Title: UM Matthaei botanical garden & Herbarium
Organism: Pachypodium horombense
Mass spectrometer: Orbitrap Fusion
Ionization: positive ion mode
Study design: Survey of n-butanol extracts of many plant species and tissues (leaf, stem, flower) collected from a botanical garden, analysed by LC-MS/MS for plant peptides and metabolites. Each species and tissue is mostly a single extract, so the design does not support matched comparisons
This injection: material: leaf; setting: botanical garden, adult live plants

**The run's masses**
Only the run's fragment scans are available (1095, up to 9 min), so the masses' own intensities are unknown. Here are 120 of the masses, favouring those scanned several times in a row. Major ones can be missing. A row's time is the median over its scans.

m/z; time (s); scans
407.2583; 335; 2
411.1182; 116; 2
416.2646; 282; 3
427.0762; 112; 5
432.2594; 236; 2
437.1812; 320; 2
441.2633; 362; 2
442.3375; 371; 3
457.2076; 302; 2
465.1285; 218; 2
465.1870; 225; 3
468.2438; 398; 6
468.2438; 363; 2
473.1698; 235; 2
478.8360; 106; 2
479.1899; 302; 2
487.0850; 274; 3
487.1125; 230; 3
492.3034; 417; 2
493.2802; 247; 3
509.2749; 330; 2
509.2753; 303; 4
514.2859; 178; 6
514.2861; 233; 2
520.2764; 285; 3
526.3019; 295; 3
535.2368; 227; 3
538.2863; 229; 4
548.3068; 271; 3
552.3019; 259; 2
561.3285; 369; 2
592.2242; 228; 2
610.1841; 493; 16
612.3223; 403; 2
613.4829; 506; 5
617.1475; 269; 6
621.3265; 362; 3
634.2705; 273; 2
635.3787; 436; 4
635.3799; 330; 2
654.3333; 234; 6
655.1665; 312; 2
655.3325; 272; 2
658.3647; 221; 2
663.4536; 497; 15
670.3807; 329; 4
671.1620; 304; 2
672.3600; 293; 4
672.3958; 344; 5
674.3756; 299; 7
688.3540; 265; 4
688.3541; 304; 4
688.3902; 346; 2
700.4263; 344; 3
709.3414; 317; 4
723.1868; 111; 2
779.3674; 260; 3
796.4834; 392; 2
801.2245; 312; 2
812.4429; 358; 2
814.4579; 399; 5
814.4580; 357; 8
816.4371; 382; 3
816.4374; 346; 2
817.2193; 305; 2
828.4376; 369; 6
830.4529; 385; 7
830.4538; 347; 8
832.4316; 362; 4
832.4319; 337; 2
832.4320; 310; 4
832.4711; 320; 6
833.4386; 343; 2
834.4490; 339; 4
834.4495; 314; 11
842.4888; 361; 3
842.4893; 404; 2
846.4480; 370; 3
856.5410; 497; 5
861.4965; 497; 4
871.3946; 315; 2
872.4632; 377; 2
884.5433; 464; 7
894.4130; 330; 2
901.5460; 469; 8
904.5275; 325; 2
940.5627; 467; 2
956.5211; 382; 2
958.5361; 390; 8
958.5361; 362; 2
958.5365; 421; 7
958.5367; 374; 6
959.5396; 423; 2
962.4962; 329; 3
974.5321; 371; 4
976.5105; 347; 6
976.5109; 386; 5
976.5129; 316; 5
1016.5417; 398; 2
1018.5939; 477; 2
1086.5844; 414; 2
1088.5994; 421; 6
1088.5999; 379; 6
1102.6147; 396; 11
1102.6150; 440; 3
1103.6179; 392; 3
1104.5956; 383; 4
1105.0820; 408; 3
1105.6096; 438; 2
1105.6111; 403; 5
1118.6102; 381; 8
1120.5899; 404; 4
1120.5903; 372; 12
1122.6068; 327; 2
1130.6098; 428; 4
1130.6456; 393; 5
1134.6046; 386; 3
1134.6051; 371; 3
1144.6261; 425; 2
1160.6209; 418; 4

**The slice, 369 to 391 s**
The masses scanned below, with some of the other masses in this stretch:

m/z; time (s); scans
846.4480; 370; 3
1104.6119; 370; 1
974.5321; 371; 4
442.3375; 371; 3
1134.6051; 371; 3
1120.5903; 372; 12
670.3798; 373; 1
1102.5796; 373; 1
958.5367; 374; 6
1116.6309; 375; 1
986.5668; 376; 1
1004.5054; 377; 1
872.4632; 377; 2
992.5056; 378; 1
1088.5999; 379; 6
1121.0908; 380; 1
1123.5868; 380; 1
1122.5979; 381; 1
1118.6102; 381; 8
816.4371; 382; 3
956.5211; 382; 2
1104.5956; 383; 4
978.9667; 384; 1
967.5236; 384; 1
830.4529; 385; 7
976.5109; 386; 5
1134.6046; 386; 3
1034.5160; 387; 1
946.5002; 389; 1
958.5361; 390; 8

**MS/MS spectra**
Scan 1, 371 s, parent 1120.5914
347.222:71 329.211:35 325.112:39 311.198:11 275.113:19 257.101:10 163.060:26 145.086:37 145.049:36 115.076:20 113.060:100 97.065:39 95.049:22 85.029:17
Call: Ion C54H90NO23+, likely [M+NH4]+ of C54H86O23; structure open.
Annotated peaks:
85.029: C4H5O2+
95.049: C6H7O+
97.065: C6H9O+
113.060: C6H9O2+
115.076: C6H11O2+
145.049: C6H9O4+
145.086: C7H13O3+
163.060: C6H11O5+
257.101: C12H17O6+
275.113: C12H19O7+
325.112: C12H21O10+
329.211: C21H29O3+
347.222: C21H31O4+
Possible structures for C54H86O23 [M+NH4]+ (probability):
COC1CC(OC2CCC3(C)C(=CCC4C3CCC3(C)C5C6COC5(C)OC43O6)C2)OC(C)C1OC1CC(OC)C(OC2CC(OC)C(OC3OC(COC4OC(CO)C(O)C(O)C4O)C(O)C(O)C3O)C(C)O2)C(C)O1 (in silico): 6%
COC1CC(OC2CCC3(C)C(=CCC4C3CCC3(C)C5C6COC5(C)OC43O6)C2)OC(C)C1OC1CC(OC)C(OC2CC(OC)C(OC3OC(CO)C(OC4OC(CO)C(O)C(O)C4O)C(O)C3O)C(C)O2)C(C)O1 (in silico): 4%
not listed: 90%

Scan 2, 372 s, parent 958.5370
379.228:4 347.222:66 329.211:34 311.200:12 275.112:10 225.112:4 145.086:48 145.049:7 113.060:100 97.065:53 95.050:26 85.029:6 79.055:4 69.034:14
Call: Ion C48H80NO18+, likely [M+NH4]+ of C48H76O18; structure open.
Annotated peaks:
69.034: C4H5O+
85.029: C4H5O2+
95.050: C6H7O+
97.065: C6H9O+
113.060: C6H9O2+
145.049: C6H9O4+
145.086: C7H13O3+
275.112: C12H19O7+
311.200: C21H27O2+
329.211: C21H29O3+
347.222: C21H31O4+
Possible structures for C48H76O18 [M+NH4]+ (probability):
COC1CC(OC2CCC3(C)C(=CCC4C3CCC3(C)C5C6COC5(C)OC43O6)C2)OC(C)C1OC1CC(OC)C(OC2CC(OC)C(OC3OC(CO)C(O)C(O)C3O)C(C)O2)C(C)O1 (in silico): 9%
COC1CC(OC2CCC3(C)C(=CCC45OC(C)C6CCC(=O)C6(C)C(CC43)O5)C2)OC(C)C1OC1CC(OC)C(OC2CC(OC)C(OC3OC(CO)C(O)C(O)C3O)C(C)O2)C(C)O1 (in silico): 7%
not listed: 84%

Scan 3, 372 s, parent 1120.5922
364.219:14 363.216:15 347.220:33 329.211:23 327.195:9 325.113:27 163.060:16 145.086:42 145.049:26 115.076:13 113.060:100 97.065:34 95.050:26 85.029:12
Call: Ion C54H90NO23+, likely [M+NH4]+ of C54H86O23; structure open.
Annotated peaks:
85.029: C4H5O2+
95.050: C6H7O+
97.065: C6H9O+
113.060: C6H9O2+
115.076: C6H11O2+
145.049: C6H9O4+
145.086: C7H13O3+
163.060: C6H11O5+
325.113: C12H21O10+
327.195: C21H27O3+
329.211: C21H29O3+
347.220: C21H31O4+
363.216: C21H31O5+
364.219: C28H28+•
Possible structures for C54H86O23 [M+NH4]+ (probability):
COC1CC(OC2CCC3(C)C(=CCC4C3CCC3(C)C5C6COC5(C)OC43O6)C2)OC(C)C1OC1CC(OC)C(OC2CC(OC)C(OC3OC(COC4OC(CO)C(O)C(O)C4O)C(O)C(O)C3O)C(C)O2)C(C)O1 (in silico): 6%
COC1CC(OC2CCC3(C)C(=CCC4C3CCC3(C)C5C6COC5(C)OC43O6)C2)OC(C)C1OC1CC(OC)C(OC2CC(OC)C(OC3OC(CO)C(OC4OC(CO)C(O)C(O)C4O)C(O)C3O)C(C)O2)C(C)O1 (in silico): 4%
not listed: 90%

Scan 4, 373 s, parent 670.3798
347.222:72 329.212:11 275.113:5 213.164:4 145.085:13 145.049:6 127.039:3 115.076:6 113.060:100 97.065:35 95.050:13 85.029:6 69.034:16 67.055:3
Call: Level 3: related to the [M+NH4]+ ion of Boivinide c, COC1CC(OC2CCC3(C=O)C(CCC4C3CCC3(C)C(C5=CC(=O)OC5)CCC43O)C2)OC(C)C1OC1OC(CO)C(O)C(O)C1O, with -C2H2O (-42.0106 Da). Formula C34H52O12, [M+NH4]+. The scaffold is a hypothesis.
Annotated peaks:
67.055: C5H7+
69.034: C4H5O+
85.029: C4H5O2+
95.050: C6H7O+
97.065: C6H9O+
113.060: C6H9O2+
145.085: C7H13O3+
275.113: C12H19O7+
329.212: C21H29O3+
347.222: C21H31O4+

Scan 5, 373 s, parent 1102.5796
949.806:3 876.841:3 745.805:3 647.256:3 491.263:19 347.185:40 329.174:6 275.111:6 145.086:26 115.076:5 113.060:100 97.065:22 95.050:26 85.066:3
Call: Ion C54H88NO22+, likely [M+NH4]+ of C54H84O22; structure open.
Annotated peaks:
95.050: C6H7O+
97.065: C6H9O+
113.060: C6H9O2+
115.076: C6H11O2+
145.086: C7H13O3+
329.174: C20H25O4+
347.185: C20H27O5+
491.263: C27H39O8+
Possible structures for C54H84O22 [M+NH4]+ (probability):
COC1CC(OC2CCC3(C)C(=CCC4C(=O)OC5COC6(C)OC=C(CCC43)C56)C2)OC(C)C1OC1CC(O)C(OC2CC(OC)C(OC3CC(OC)C(OC4OC(CO)C(O)C(O)C4O)C(C)O3)C(C)O2)C(C)O1: 10%
not listed: 90%

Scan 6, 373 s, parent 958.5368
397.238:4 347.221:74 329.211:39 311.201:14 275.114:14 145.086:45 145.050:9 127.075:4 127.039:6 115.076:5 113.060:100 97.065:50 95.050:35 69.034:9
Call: Ion C48H80NO18+, likely [M+NH4]+ of C48H76O18; structure open.
Annotated peaks:
69.034: C4H5O+
95.050: C6H7O+
97.065: C6H9O+
113.060: C6H9O2+
115.076: C6H11O2+
127.039: C6H7O3+
127.075: C7H11O2+
145.050: C6H9O4+
145.086: C7H13O3+
275.114: C12H19O7+
311.201: C21H27O2+
329.211: C21H29O3+
347.221: C21H31O4+
397.238: C25H33O4+
Possible structures for C48H76O18 [M+NH4]+ (probability):
COC1CC(OC2CCC3(C)C(=CCC4C3CCC3(C)C5C6COC5(C)OC43O6)C2)OC(C)C1OC1CC(OC)C(OC2CC(OC)C(OC3OC(CO)C(O)C(O)C3O)C(C)O2)C(C)O1 (in silico): 9%
COC1CC(OC2CCC3(C)C(=CCC45OC(C)C6CCC(=O)C6(C)C(CC43)O5)C2)OC(C)C1OC1CC(OC)C(OC2CC(OC)C(OC3OC(CO)C(O)C(O)C3O)C(C)O2)C(C)O1 (in silico): 7%
not listed: 84%

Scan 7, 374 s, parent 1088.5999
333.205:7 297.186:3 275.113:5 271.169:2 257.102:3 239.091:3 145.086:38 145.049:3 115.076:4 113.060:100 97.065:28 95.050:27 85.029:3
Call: Ion C54H90NO21+, likely [M+NH4]+ of C54H86O21; structure open.
Annotated peaks:
95.050: C6H7O+
97.065: C6H9O+
113.060: C6H9O2+
145.086: C7H13O3+
275.113: C12H19O7+
333.205: C20H29O4+

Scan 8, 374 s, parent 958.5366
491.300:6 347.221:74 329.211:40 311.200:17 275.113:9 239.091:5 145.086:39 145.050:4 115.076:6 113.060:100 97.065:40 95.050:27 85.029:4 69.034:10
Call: Ion C48H80NO18+, likely [M+NH4]+ of C48H76O18; structure open.
Annotated peaks:
69.034: C4H5O+
85.029: C4H5O2+
95.050: C6H7O+
97.065: C6H9O+
113.060: C6H9O2+
115.076: C6H11O2+
145.050: C6H9O4+
145.086: C7H13O3+
239.091: C12H15O5+
275.113: C12H19O7+
311.200: C21H27O2+
329.211: C21H29O3+
347.221: C21H31O4+
491.300: C28H43O7+
Possible structures for C48H76O18 [M+NH4]+ (probability):
COC1CC(OC2CCC3(C)C(=CCC4C3CCC3(C)C5C6COC5(C)OC43O6)C2)OC(C)C1OC1CC(OC)C(OC2CC(OC)C(OC3OC(CO)C(O)C(O)C3O)C(C)O2)C(C)O1 (in silico): 9%
COC1CC(OC2CCC3(C)C(=CCC45OC(C)C6CCC(=O)C6(C)C(CC43)O5)C2)OC(C)C1OC1CC(OC)C(OC2CC(OC)C(OC3OC(CO)C(O)C(O)C3O)C(C)O2)C(C)O1 (in silico): 7%
not listed: 84%

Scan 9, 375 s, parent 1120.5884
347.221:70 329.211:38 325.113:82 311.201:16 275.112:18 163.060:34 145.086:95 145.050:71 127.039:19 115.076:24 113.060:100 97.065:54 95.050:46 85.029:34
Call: Ion C54H90NO23+, likely [M+NH4]+ of C54H86O23; structure open. Likely class: Organooxygen compounds.
Annotated peaks:
85.029: C4H5O2+
95.050: C6H7O+
97.065: C6H9O+
113.060: C6H9O2+
115.076: C6H11O2+
127.039: C6H7O3+
145.050: C6H9O4+
145.086: C7H13O3+
163.060: C6H11O5+
275.112: C12H19O7+
311.201: C21H27O2+
325.113: C12H21O10+
329.211: C21H29O3+
347.221: C21H31O4+
Possible structures for C54H86O23 [M+NH4]+ (probability):
COC1CC(OC2CCC3(C)C(=CCC4C3CCC3(C)C5C6COC5(C)OC43O6)C2)OC(C)C1OC1CC(OC)C(OC2CC(OC)C(OC3OC(COC4OC(CO)C(O)C(O)C4O)C(O)C(O)C3O)C(C)O2)C(C)O1 (in silico): 6%
COC1CC(OC2CCC3(C)C(=CCC4C3CCC3(C)C5C6COC5(C)OC43O6)C2)OC(C)C1OC1CC(OC)C(OC2CC(OC)C(OC3OC(CO)C(OC4OC(CO)C(O)C(O)C4O)C(O)C3O)C(C)O2)C(C)O1 (in silico): 4%
not listed: 90%

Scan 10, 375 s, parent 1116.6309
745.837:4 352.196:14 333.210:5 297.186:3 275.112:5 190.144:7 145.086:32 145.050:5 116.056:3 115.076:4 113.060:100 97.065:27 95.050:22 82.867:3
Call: Ion C56H94NO21+, likely [M+NH4]+ of C56H90O21; structure open.
Annotated peaks:
95.050: C6H7O+
97.065: C6H9O+
113.060: C6H9O2+
145.050: C6H9O4+
145.086: C7H13O3+
190.144: C9H20NO3+
275.112: C12H19O7+
352.196: C15H30NO8+
Possible structures for C56H90O21 [M+NH4]+ (probability):
CCC1C(OC(C)=O)C(=O)C2C3CC=C4CC(OC5CC(OC)C(OC6CC(OC)C(OC7CC(O)C(OC8CC(OC)C(OC9OC(CO)C(O)C(O)C9O)C(C)O8)C(C)O7)C(C)O6)C(C)O5)CCC4(C)C3CCC12C: 7%
COC1CC(OC2C(O)CC(OC3CCC4(C)C(CCC5C4CCC4(C)C(C6=CC(=O)OC6)CCC54O)C3)OC2C)OC(C)C1OC1CC(OC)C(OC2CC(OC)C(OC3OC(CO)C(O)C(O)C3O)C(C)O2)C(C)O1 (in silico): 6%
not listed: 87%

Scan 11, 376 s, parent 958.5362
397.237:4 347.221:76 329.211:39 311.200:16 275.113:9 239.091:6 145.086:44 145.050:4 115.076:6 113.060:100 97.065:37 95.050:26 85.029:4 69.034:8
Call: Ion C48H80NO18+, likely [M+NH4]+ of C48H76O18; structure open.
Annotated peaks:
69.034: C4H5O+
85.029: C4H5O2+
95.050: C6H7O+
97.065: C6H9O+
113.060: C6H9O2+
115.076: C6H11O2+
145.050: C6H9O4+
145.086: C7H13O3+
239.091: C12H15O5+
275.113: C12H19O7+
311.200: C21H27O2+
329.211: C21H29O3+
347.221: C21H31O4+
397.237: C25H33O4+
Possible structures for C48H76O18 [M+NH4]+ (probability):
COC1CC(OC2CCC3(C)C(=CCC4C3CCC3(C)C5C6COC5(C)OC43O6)C2)OC(C)C1OC1CC(OC)C(OC2CC(OC)C(OC3OC(CO)C(O)C(O)C3O)C(C)O2)C(C)O1 (in silico): 9%
COC1CC(OC2CCC3(C)C(=CCC45OC(C)C6CCC(=O)C6(C)C(CC43)O5)C2)OC(C)C1OC1CC(OC)C(OC2CC(OC)C(OC3OC(CO)C(O)C(O)C3O)C(C)O2)C(C)O1 (in silico): 7%
not listed: 84%

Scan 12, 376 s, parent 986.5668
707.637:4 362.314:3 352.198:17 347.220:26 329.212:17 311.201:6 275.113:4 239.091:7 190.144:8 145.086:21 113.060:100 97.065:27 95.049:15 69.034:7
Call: Ion C50H84NO18+, likely [M+NH4]+ of C50H80O18; structure open.
Annotated peaks:
69.034: C4H5O+
95.049: C6H7O+
97.065: C6H9O+
113.060: C6H9O2+
145.086: C7H13O3+
190.144: C9H20NO3+
239.091: C12H15O5+
275.113: C12H19O7+
311.201: C21H27O2+
329.212: C21H29O3+
347.220: C21H31O4+
352.198: C15H30NO8+
Possible structures for C50H80O18 [M+NH4]+ (probability):
COC1CC(OC2C(O)CC(OC3C(C)OC(OC4C(C)OC(OC5CCC6(C)C(=CCC7(O)C6CC(OC(C)=O)C6(C)C(C(C)=O)CCC76O)C5)CC4OC)CC3OC)OC2C)OC(C)C1O: 5%
COC1CC(OC2C(O)CC(OC3C(C)OC(OC4C(C)OC(OC5CCC6(C)C(=CCC7C6CC(OC(C)=O)C6(C)C(O)(C(C)=O)CCC76O)C5)CC4OC)CC3OC)OC2C)OC(C)C1O: 3%
COC1CC(OC2C(O)CC(OC3C(C)OC(OC4C(C)OC(OC5CCC6(C)C(CCC78OC(C)C9CC(OC(C)=O)C(=O)C9(C)C(CC76)O8)C5)CC4OC)CC3OC)OC2C)OC(C)C1O: 3%
not listed: 89%

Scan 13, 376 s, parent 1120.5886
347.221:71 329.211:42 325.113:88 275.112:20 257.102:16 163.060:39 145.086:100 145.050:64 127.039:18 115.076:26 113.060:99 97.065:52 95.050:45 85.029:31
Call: Ion C54H90NO23+, likely [M+NH4]+ of C54H86O23; structure open. Likely class: Organooxygen compounds.
Annotated peaks:
85.029: C4H5O2+
95.050: C6H7O+
97.065: C6H9O+
113.060: C6H9O2+
115.076: C6H11O2+
127.039: C6H7O3+
145.050: C6H9O4+
145.086: C7H13O3+
163.060: C6H11O5+
257.102: C12H17O6+
275.112: C12H19O7+
325.113: C12H21O10+
329.211: C21H29O3+
347.221: C21H31O4+
Possible structures for C54H86O23 [M+NH4]+ (probability):
COC1CC(OC2CCC3(C)C(=CCC4C3CCC3(C)C5C6COC5(C)OC43O6)C2)OC(C)C1OC1CC(OC)C(OC2CC(OC)C(OC3OC(COC4OC(CO)C(O)C(O)C4O)C(O)C(O)C3O)C(C)O2)C(C)O1 (in silico): 6%
COC1CC(OC2CCC3(C)C(=CCC4C3CCC3(C)C5C6COC5(C)OC43O6)C2)OC(C)C1OC1CC(OC)C(OC2CC(OC)C(OC3OC(CO)C(OC4OC(CO)C(O)C(O)C4O)C(O)C3O)C(C)O2)C(C)O1 (in silico): 4%
not listed: 90%

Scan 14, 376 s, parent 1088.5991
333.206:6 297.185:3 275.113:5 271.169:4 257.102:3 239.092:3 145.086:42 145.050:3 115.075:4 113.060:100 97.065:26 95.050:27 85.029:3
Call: Ion C54H90NO21+, likely [M+NH4]+ of C54H86O21; structure open. Likely class: Organooxygen compounds.
Annotated peaks:
95.050: C6H7O+
97.065: C6H9O+
113.060: C6H9O2+
145.086: C7H13O3+
275.113: C12H19O7+
333.206: C20H29O4+

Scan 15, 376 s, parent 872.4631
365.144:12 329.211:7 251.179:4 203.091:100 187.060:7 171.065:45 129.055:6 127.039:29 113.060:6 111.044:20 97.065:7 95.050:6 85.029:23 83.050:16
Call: Ion C43H70NO17+, likely [M+NH4]+ of C43H66O17; structure open. Likely class: Steroids and steroid derivatives.
Annotated peaks:
83.050: C5H7O+
85.029: C4H5O2+
95.050: C6H7O+
97.065: C6H9O+
111.044: C6H7O2+
113.060: C6H9O2+
127.039: C6H7O3+
129.055: C6H9O3+
171.065: C8H11O4+
187.060: C8H11O5+
203.091: C9H15O5+
251.179: C19H23+
329.211: C21H29O3+
365.144: C15H25O10+

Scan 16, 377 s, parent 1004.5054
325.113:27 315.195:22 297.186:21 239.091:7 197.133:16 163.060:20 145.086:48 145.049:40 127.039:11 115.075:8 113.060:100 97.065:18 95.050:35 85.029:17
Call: Ion C48H78NO21+, likely [M+NH4]+ of C48H74O21; structure open.
Annotated peaks:
85.029: C4H5O2+
95.050: C6H7O+
97.065: C6H9O+
113.060: C6H9O2+
115.075: C6H11O2+
127.039: C6H7O3+
145.049: C6H9O4+
145.086: C7H13O3+
163.060: C6H11O5+
197.133: C15H17+
239.091: C12H15O5+
297.186: C20H25O2+
315.195: C20H27O3+
325.113: C12H21O10+

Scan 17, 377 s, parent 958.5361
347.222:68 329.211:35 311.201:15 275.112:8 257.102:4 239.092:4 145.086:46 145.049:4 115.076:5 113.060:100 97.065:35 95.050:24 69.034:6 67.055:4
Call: Ion C48H80NO18+, likely [M+NH4]+ of C48H76O18; structure open.
Annotated peaks:
69.034: C4H5O+
95.050: C6H7O+
97.065: C6H9O+
113.060: C6H9O2+
115.076: C6H11O2+
145.049: C6H9O4+
145.086: C7H13O3+
275.112: C12H19O7+
311.201: C21H27O2+
329.211: C21H29O3+
347.222: C21H31O4+
Possible structures for C48H76O18 [M+NH4]+ (probability):
COC1CC(OC2CCC3(C)C(=CCC4C3CCC3(C)C5C6COC5(C)OC43O6)C2)OC(C)C1OC1CC(OC)C(OC2CC(OC)C(OC3OC(CO)C(O)C(O)C3O)C(C)O2)C(C)O1 (in silico): 9%
COC1CC(OC2CCC3(C)C(=CCC45OC(C)C6CCC(=O)C6(C)C(CC43)O5)C2)OC(C)C1OC1CC(OC)C(OC2CC(OC)C(OC3OC(CO)C(O)C(O)C3O)C(C)O2)C(C)O1 (in silico): 7%
not listed: 84%

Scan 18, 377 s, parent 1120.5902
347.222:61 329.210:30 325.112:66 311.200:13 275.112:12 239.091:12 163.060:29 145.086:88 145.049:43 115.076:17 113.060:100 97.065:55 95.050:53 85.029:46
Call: Ion C54H90NO23+, likely [M+NH4]+ of C54H86O23; structure open. Likely class: Organooxygen compounds.
Annotated peaks:
85.029: C4H5O2+
95.050: C6H7O+
97.065: C6H9O+
113.060: C6H9O2+
115.076: C6H11O2+
145.049: C6H9O4+
145.086: C7H13O3+
163.060: C6H11O5+
239.091: C12H15O5+
275.112: C12H19O7+
311.200: C21H27O2+
325.112: C12H21O10+
329.210: C21H29O3+
347.222: C21H31O4+
Possible structures for C54H86O23 [M+NH4]+ (probability):
COC1CC(OC2CCC3(C)C(=CCC4C3CCC3(C)C5C6COC5(C)OC43O6)C2)OC(C)C1OC1CC(OC)C(OC2CC(OC)C(OC3OC(COC4OC(CO)C(O)C(O)C4O)C(O)C(O)C3O)C(C)O2)C(C)O1 (in silico): 6%
COC1CC(OC2CCC3(C)C(=CCC4C3CCC3(C)C5C6COC5(C)OC43O6)C2)OC(C)C1OC1CC(OC)C(OC2CC(OC)C(OC3OC(CO)C(OC4OC(CO)C(O)C(O)C4O)C(O)C3O)C(C)O2)C(C)O1 (in silico): 4%
not listed: 90%

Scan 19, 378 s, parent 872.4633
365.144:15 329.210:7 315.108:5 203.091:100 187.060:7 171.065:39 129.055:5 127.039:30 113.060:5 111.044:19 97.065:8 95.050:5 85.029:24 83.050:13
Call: Ion C43H70NO17+, likely [M+NH4]+ of C43H66O17; structure open.
Annotated peaks:
83.050: C5H7O+
85.029: C4H5O2+
95.050: C6H7O+
97.065: C6H9O+
111.044: C6H7O2+
113.060: C6H9O2+
127.039: C6H7O3+
129.055: C6H9O3+
171.065: C8H11O4+
187.060: C8H11O5+
203.091: C9H15O5+
315.108: C14H19O8+
329.210: C21H29O3+
365.144: C15H25O10+

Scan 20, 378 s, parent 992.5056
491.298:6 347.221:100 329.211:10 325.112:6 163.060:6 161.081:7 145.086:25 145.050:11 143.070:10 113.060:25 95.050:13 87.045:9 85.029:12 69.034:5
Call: Ion C47H78NO21+, likely [M+NH4]+ of C47H74O21; structure open.
Annotated peaks:
69.034: C4H5O+
85.029: C4H5O2+
87.045: C4H7O2+
95.050: C6H7O+
113.060: C6H9O2+
143.070: C7H11O3+
145.050: C6H9O4+
145.086: C7H13O3+
161.081: C7H13O4+
163.060: C6H11O5+
325.112: C12H21O10+
329.211: C21H29O3+
347.221: C21H31O4+

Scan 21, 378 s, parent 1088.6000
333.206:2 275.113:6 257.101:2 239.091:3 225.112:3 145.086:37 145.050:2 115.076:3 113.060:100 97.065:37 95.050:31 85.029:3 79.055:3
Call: Ion C54H90NO21+, likely [M+NH4]+ of C54H86O21; structure open.
Annotated peaks:
95.050: C6H7O+
97.065: C6H9O+
113.060: C6H9O2+
145.086: C7H13O3+
275.113: C12H19O7+

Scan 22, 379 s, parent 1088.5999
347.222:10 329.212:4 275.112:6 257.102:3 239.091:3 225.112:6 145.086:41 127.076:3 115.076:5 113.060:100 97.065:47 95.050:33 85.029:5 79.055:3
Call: Ion C54H90NO21+, likely [M+NH4]+ of C54H86O21; structure open.
Annotated peaks:
85.029: C4H5O2+
95.050: C6H7O+
97.065: C6H9O+
113.060: C6H9O2+
115.076: C6H11O2+
145.086: C7H13O3+
225.112: C12H17O4+
275.112: C12H19O7+
347.222: C21H31O4+

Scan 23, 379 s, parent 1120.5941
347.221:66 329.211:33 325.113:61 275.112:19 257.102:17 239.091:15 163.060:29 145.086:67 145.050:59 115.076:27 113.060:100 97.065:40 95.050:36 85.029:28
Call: Ion C54H90NO23+, likely [M+NH4]+ of C54H86O23; structure open.
Annotated peaks:
85.029: C4H5O2+
95.050: C6H7O+
97.065: C6H9O+
113.060: C6H9O2+
115.076: C6H11O2+
145.050: C6H9O4+
145.086: C7H13O3+
163.060: C6H11O5+
239.091: C12H15O5+
257.102: C12H17O6+
275.112: C12H19O7+
325.113: C12H21O10+
329.211: C21H29O3+
347.221: C21H31O4+
Possible structures for C54H86O23 [M+NH4]+ (probability):
COC1CC(OC2CCC3(C)C(=CCC4C3CCC3(C)C5C6COC5(C)OC43O6)C2)OC(C)C1OC1CC(OC)C(OC2CC(OC)C(OC3OC(COC4OC(CO)C(O)C(O)C4O)C(O)C(O)C3O)C(C)O2)C(C)O1 (in silico): 6%
COC1CC(OC2CCC3(C)C(=CCC4C3CCC3(C)C5C6COC5(C)OC43O6)C2)OC(C)C1OC1CC(OC)C(OC2CC(OC)C(OC3OC(CO)C(OC4OC(CO)C(O)C(O)C4O)C(O)C3O)C(C)O2)C(C)O1 (in silico): 4%
not listed: 90%

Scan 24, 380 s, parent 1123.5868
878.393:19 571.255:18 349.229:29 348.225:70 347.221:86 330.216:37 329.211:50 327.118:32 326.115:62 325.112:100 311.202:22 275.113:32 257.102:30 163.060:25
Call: Ion formula probably C54H91O24+.
Annotated peaks:
163.060: C6H11O5+
257.102: C12H17O6+
275.113: C12H19O7+
311.202: C21H27O2+
325.112: C12H21O10+
326.115: C19H18O5+•
329.211: C21H29O3+
347.221: C21H31O4+
Possible structures for C54H90O24 [M+H]+ (probability):
Notoginsenoside B, C=C(C)C(=O)CCC(C)(OC1OC(COC2OC(CO)C(O)C(O)C2O)C(O)C(O)C1O)C1CCC2(C)C1C(O)CC1C3(C)CCC(OC4OC(CO)C(O)C(O)C4OC4OC(CO)C(O)C(O)C4O)C(C)(C)C3CCC12C: 15%
CC(C)=CCCC(C)(OC1OC(COC2OC(CO)C(O)C(O)C2O)C(O)C(O)C1O)C1CCC2(C)C1C(O)CC1C3(C)CCC(OC4OC(CO)C(O)C(O)C4OC4OC(CO)C(O)C(O)C4O)C(C)(C)C3=CC(O)C12C: 6%
not listed: 79%

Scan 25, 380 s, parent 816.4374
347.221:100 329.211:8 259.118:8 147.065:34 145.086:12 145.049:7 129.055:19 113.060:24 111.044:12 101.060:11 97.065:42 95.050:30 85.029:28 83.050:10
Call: Ion C40H66NO16+, likely [M+NH4]+ of C40H62O16; structure open.
Annotated peaks:
83.050: C5H7O+
85.029: C4H5O2+
95.050: C6H7O+
97.065: C6H9O+
101.060: C5H9O2+
111.044: C6H7O2+
113.060: C6H9O2+
129.055: C6H9O3+
145.049: C6H9O4+
145.086: C7H13O3+
147.065: C6H11O4+
259.118: C12H19O6+
329.211: C21H29O3+
347.221: C21H31O4+

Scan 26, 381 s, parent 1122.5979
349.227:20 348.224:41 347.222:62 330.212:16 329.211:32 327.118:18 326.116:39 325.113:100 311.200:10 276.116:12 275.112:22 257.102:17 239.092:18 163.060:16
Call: Ion C54H90NO23+, likely [M+NH4]+ of C54H86O23; structure open. The selected precursor is its M+2 isotope peak.

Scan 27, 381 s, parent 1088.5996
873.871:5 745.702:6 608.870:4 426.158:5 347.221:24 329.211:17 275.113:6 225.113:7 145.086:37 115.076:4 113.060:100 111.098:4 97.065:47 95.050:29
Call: Ion C54H90NO21+, likely [M+NH4]+ of C54H86O21; structure open. Likely class: Organooxygen compounds.
Annotated peaks:
95.050: C6H7O+
97.065: C6H9O+
113.060: C6H9O2+
115.076: C6H11O2+
145.086: C7H13O3+
225.113: C12H17O4+
275.113: C12H19O7+
329.211: C21H29O3+
347.221: C21H31O4+

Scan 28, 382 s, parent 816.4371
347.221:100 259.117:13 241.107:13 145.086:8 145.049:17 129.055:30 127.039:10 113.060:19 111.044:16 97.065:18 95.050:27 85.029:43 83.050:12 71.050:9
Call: Ion C40H66NO16+, likely [M+NH4]+ of C40H62O16; structure open.
Annotated peaks:
71.050: C4H7O+
83.050: C5H7O+
85.029: C4H5O2+
95.050: C6H7O+
97.065: C6H9O+
111.044: C6H7O2+
113.060: C6H9O2+
127.039: C6H7O3+
129.055: C6H9O3+
145.049: C6H9O4+
145.086: C7H13O3+
241.107: C12H17O5+
259.117: C12H19O6+
347.221: C21H31O4+

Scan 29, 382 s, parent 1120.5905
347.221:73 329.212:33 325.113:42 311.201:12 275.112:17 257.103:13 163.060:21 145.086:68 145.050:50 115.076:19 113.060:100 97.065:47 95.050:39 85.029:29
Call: Ion C54H90NO23+, likely [M+NH4]+ of C54H86O23; structure open.
Annotated peaks:
85.029: C4H5O2+
95.050: C6H7O+
97.065: C6H9O+
113.060: C6H9O2+
115.076: C6H11O2+
145.050: C6H9O4+
145.086: C7H13O3+
163.060: C6H11O5+
257.103: C12H17O6+
275.112: C12H19O7+
311.201: C21H27O2+
325.113: C12H21O10+
329.212: C21H29O3+
347.221: C21H31O4+
Possible structures for C54H86O23 [M+NH4]+ (probability):
COC1CC(OC2CCC3(C)C(=CCC4C3CCC3(C)C5C6COC5(C)OC43O6)C2)OC(C)C1OC1CC(OC)C(OC2CC(OC)C(OC3OC(COC4OC(CO)C(O)C(O)C4O)C(O)C(O)C3O)C(C)O2)C(C)O1 (in silico): 6%
COC1CC(OC2CCC3(C)C(=CCC4C3CCC3(C)C5C6COC5(C)OC43O6)C2)OC(C)C1OC1CC(OC)C(OC2CC(OC)C(OC3OC(CO)C(OC4OC(CO)C(O)C(O)C4O)C(O)C3O)C(C)O2)C(C)O1 (in silico): 4%
not listed: 90%

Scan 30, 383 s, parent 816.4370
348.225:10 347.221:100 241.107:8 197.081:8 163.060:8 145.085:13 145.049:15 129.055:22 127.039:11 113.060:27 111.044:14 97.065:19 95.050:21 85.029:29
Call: Ion C40H66NO16+, likely [M+NH4]+ of C40H62O16; structure open.
Annotated peaks:
85.029: C4H5O2+
95.050: C6H7O+
97.065: C6H9O+
111.044: C6H7O2+
113.060: C6H9O2+
127.039: C6H7O3+
129.055: C6H9O3+
145.049: C6H9O4+
145.085: C7H13O3+
163.060: C6H11O5+
197.081: C10H13O4+
241.107: C12H17O5+
347.221: C21H31O4+

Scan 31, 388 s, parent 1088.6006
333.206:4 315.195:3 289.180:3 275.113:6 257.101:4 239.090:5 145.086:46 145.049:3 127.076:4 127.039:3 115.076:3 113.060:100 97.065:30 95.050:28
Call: Ion C54H90NO21+, likely [M+NH4]+ of C54H86O21; structure open. Likely class: Organooxygen compounds.
Annotated peaks:
95.050: C6H7O+
97.065: C6H9O+
113.060: C6H9O2+
145.086: C7H13O3+
239.090: C12H15O5+
275.113: C12H19O7+
333.206: C20H29O4+

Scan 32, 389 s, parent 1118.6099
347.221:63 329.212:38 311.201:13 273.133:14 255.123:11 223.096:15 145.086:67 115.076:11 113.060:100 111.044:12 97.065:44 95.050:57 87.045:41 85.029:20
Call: Ion C55H92NO22+, likely [M+NH4]+ of C55H88O22; structure open. Likely class: Organooxygen compounds.
Annotated peaks:
85.029: C4H5O2+
87.045: C4H7O2+
95.050: C6H7O+
97.065: C6H9O+
111.044: C6H7O2+
113.060: C6H9O2+
115.076: C6H11O2+
145.086: C7H13O3+
223.096: C12H15O4+
255.123: C13H19O5+
273.133: C13H21O6+
311.201: C21H27O2+
329.212: C21H29O3+
347.221: C21H31O4+
Possible structures for C55H88O22 [M+NH4]+ (probability):
COC1CC(OC2CCC3(C)C(=CCC45OC(C)C6CC(O)C(=O)C6(C)C(CC43)O5)C2)OC(C)C1OC1CC(OC)C(OC2CC(OC)C(OC3CC(OC)C(OC4OC(CO)C(O)C(O)C4O)C(C)O3)C(C)O2)C(C)O1 (in silico): 13%
COC1CC(OOC2CCC3(C)C(=CCC45OC(C)C6CCC(=O)C6(C)C(CC43)O5)C2)OC(C)C1OC1CC(OC)C(OC2CC(OC)C(OC3CC(OC)C(OC4OC(CO)C(O)C(O)C4O)C(C)O3)C(C)O2)C(C)O1: 7%
COC1CC(OC2C(C)OC(C3CCC4(CO)C(=CCC5C4CCC4(C)C6C7COC6(C)OC54O7)C3)CC2OC)OC(C)C1OC1CC(OC)C(OC2OC(C)C(OC3OC(CO)C(O)C(O)C3O)C(OC)C2O)C(C)O1: 5%
COC1CC(OC2CCC3(CO)C(=CCC4C3CCC3(C)C5C6COC5(C)OC43O6)C2)OC(C)C1OC1CC(OC)C(OC2CC(OC)C(OC3CC(OC)C(OC4OC(CO)C(O)C(O)C4O)C(C)O3)C(C)O2)C(C)O1 (in silico): 4%
not listed: 71%

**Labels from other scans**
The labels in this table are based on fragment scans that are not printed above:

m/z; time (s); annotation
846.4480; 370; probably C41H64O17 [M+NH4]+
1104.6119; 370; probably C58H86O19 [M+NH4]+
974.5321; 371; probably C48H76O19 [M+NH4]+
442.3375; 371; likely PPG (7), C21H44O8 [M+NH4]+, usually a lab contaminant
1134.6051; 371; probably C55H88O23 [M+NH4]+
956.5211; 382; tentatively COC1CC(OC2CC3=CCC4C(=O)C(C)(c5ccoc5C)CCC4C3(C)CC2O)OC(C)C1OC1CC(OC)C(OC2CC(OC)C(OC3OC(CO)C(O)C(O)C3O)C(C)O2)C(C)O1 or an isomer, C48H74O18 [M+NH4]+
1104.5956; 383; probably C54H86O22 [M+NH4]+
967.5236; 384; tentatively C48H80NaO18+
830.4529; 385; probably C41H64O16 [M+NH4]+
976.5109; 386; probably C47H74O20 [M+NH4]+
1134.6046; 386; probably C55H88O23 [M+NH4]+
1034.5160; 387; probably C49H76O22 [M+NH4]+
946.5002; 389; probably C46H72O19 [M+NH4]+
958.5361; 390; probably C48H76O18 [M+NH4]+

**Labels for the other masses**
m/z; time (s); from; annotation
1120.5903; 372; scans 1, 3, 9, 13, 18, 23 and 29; probably C54H86O23 [M+NH4]+
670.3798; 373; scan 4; probably C34H52O12 [M+NH4]+
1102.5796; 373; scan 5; probably C54H84O22 [M+NH4]+
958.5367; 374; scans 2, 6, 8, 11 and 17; probably C48H76O18 [M+NH4]+
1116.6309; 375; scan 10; probably C56H90O21 [M+NH4]+
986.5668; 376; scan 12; probably C50H80O18 [M+NH4]+
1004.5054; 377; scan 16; probably C48H74O21 [M+NH4]+
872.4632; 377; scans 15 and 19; probably C43H66O17 [M+NH4]+
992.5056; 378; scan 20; probably C47H74O21 [M+NH4]+
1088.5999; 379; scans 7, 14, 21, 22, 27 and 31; probably C54H86O21 [M+NH4]+
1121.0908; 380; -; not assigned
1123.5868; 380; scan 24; tentatively C54H91O24+
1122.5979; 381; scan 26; perhaps an isotope peak of C54H90NO23+
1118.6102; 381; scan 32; probably C55H88O22 [M+NH4]+
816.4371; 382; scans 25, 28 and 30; probably C40H62O16 [M+NH4]+
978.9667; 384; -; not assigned